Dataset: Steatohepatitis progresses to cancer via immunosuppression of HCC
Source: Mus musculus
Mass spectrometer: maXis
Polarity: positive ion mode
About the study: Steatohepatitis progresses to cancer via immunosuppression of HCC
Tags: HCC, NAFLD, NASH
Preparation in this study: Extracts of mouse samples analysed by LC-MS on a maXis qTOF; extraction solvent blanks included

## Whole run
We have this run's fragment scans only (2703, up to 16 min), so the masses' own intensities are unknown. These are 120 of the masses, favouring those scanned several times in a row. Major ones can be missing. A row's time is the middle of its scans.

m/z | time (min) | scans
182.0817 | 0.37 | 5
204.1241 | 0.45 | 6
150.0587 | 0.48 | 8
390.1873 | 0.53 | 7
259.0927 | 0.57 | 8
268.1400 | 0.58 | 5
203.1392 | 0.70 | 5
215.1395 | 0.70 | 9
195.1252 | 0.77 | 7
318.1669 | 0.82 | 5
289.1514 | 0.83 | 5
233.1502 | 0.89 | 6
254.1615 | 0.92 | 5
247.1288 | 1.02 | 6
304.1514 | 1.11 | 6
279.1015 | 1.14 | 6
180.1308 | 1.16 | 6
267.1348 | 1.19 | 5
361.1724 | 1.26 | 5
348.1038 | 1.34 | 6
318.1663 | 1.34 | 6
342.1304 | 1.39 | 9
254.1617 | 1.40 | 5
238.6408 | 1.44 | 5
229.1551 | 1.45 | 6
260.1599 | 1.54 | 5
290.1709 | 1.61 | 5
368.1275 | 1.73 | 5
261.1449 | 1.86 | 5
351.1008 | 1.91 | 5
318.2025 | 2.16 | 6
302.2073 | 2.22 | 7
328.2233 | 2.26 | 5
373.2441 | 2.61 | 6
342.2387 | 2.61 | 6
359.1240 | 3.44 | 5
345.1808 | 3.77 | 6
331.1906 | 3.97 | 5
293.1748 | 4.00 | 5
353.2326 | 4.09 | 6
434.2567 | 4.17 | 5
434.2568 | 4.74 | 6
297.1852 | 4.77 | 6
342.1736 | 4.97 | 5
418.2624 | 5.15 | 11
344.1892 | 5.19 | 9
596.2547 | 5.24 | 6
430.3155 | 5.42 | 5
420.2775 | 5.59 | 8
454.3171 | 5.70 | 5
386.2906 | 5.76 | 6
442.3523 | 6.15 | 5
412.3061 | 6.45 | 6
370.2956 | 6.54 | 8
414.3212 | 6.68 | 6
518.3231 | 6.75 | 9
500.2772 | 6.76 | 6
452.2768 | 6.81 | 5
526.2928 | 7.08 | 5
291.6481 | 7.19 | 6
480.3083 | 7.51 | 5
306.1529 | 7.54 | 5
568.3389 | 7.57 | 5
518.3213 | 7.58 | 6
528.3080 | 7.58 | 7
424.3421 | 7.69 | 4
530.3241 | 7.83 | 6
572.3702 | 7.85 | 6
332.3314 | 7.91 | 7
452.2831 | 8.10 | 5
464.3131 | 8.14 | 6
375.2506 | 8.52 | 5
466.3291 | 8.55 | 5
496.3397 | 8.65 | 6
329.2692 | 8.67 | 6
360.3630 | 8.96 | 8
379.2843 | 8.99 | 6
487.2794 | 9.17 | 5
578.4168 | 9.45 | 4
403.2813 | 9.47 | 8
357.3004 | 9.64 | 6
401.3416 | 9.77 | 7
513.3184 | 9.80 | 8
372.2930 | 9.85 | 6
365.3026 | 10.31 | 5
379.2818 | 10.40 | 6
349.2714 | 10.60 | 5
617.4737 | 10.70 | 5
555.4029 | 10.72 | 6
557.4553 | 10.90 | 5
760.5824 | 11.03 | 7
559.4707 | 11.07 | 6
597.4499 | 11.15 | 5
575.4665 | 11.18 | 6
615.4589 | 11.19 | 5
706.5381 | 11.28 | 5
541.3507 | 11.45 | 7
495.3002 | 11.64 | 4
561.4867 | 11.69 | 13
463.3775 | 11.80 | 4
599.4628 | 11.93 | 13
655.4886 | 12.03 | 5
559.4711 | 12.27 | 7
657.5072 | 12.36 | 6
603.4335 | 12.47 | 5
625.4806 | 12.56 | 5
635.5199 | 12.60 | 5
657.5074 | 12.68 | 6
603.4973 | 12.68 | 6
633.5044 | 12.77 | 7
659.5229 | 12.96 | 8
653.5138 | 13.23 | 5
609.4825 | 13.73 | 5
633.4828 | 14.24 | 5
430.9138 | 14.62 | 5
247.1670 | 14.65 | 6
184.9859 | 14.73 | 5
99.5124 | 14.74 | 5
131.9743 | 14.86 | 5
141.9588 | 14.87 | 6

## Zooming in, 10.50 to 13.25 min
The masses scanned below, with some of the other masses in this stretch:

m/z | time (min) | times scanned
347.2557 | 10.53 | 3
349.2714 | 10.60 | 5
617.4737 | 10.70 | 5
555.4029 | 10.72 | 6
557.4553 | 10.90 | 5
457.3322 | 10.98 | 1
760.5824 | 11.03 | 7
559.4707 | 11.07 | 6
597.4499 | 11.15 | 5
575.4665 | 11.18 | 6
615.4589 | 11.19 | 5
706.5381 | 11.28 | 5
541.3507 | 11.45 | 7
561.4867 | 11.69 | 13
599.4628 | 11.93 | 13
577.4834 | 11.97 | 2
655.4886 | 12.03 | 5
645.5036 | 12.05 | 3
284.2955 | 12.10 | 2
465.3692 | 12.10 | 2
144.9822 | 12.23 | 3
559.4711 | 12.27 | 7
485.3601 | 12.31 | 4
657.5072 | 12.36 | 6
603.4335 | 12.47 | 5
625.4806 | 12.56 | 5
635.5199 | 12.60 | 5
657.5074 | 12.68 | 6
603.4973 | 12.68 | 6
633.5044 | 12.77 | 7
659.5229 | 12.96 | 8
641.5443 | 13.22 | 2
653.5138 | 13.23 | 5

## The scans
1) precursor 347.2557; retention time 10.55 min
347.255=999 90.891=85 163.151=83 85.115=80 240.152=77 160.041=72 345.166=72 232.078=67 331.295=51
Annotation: Tentative composition C20H36NaO3+. This ion alone may not settle the call.

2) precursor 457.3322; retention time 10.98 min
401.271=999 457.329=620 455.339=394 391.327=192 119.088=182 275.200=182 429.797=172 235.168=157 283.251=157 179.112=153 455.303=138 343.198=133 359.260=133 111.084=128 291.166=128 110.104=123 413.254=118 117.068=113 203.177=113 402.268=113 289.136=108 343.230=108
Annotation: Tentative composition C29H45O4+.

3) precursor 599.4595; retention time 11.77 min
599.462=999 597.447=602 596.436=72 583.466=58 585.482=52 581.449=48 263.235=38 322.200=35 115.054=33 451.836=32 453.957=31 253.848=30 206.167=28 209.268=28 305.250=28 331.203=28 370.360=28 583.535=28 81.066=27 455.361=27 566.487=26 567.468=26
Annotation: Tentative composition C36H64NaO5+. This ion alone may not settle the call.

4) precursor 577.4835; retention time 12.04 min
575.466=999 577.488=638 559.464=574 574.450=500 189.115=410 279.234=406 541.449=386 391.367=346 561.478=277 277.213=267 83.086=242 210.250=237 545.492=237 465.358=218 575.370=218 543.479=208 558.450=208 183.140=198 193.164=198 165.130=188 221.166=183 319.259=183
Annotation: Tentative composition C36H65O5+. A better scan would help confirm this. Much of the strong signal is not assigned to this ion.

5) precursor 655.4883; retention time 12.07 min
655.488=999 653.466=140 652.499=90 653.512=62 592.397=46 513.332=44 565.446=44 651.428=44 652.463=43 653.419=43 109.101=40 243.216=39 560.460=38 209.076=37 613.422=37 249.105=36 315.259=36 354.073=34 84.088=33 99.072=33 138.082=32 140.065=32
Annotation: Tentative composition C34H68N2NaO8+. This ion alone may not settle the call.

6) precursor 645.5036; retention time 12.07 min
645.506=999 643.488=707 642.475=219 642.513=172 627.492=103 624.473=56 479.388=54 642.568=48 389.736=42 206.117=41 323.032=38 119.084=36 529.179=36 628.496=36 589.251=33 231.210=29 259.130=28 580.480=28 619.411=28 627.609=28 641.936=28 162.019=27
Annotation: Tentative composition C40H69O6+. A better scan would help confirm this.

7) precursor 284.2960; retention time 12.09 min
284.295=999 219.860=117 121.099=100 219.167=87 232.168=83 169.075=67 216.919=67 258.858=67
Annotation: Tentative composition C18H38NO+. A better scan would help confirm this.

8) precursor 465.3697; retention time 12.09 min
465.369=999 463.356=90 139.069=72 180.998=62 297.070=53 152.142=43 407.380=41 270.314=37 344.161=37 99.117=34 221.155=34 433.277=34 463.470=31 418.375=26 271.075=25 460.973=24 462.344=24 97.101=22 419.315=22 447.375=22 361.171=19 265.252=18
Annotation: Low-mass fragments fit 99.117 C7H15+, 97.101 C7H13+.

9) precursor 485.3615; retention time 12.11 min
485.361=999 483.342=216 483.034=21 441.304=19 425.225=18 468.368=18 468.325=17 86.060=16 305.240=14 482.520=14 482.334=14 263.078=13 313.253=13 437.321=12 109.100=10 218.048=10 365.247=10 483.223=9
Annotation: Tentative composition C29H50NaO4+. A better scan would help confirm this.

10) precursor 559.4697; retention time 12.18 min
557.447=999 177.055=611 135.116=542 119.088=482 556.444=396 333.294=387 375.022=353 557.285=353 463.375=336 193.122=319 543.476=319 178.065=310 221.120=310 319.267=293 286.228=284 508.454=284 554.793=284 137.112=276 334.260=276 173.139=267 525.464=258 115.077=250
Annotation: No confident match or formula.

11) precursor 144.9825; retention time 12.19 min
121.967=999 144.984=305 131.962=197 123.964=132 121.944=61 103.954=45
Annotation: Tentative composition C2H7ClO3P+. A better scan would help confirm this. Much of the strong signal is not assigned to this ion.

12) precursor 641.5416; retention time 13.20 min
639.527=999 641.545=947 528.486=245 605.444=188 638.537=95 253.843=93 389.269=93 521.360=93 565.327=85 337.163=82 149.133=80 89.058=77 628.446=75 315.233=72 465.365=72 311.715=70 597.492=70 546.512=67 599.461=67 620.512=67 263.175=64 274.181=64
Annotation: Low-mass fragments fit 149.133 C11H17+.

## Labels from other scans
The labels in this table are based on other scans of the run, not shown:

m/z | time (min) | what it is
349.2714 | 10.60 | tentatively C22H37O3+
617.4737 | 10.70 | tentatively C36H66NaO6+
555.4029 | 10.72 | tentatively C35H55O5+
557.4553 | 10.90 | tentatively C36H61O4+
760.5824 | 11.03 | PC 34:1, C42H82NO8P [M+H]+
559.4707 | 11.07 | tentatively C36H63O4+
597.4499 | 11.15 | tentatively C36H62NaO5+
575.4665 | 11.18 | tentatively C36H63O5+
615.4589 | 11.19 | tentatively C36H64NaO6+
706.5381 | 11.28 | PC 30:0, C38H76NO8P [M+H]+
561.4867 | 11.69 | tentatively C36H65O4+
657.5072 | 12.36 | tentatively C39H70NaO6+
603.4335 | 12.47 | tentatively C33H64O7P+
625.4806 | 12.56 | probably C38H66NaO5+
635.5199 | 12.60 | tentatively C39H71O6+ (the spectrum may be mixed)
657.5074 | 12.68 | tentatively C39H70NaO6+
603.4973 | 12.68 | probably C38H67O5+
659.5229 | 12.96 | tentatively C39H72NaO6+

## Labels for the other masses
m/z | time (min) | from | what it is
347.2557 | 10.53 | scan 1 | tentatively C20H36NaO3+
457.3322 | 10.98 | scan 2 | tentatively C29H45O4+
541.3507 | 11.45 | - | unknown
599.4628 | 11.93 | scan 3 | tentatively C36H64NaO5+
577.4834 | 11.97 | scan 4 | tentatively C36H65O5+ (the spectrum may be mixed)
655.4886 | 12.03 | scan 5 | tentatively C34H68N2NaO8+
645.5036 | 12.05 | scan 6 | tentatively C40H69O6+
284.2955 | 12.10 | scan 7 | tentatively C18H38NO+
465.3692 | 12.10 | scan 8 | unknown
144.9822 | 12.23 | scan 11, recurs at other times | tentatively C2H7ClO3P+ (the spectrum may be mixed) (perhaps background, or a peak's tail)
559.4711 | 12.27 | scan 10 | unknown
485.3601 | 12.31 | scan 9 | tentatively C29H50NaO4+
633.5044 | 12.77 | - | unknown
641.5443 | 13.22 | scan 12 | unknown
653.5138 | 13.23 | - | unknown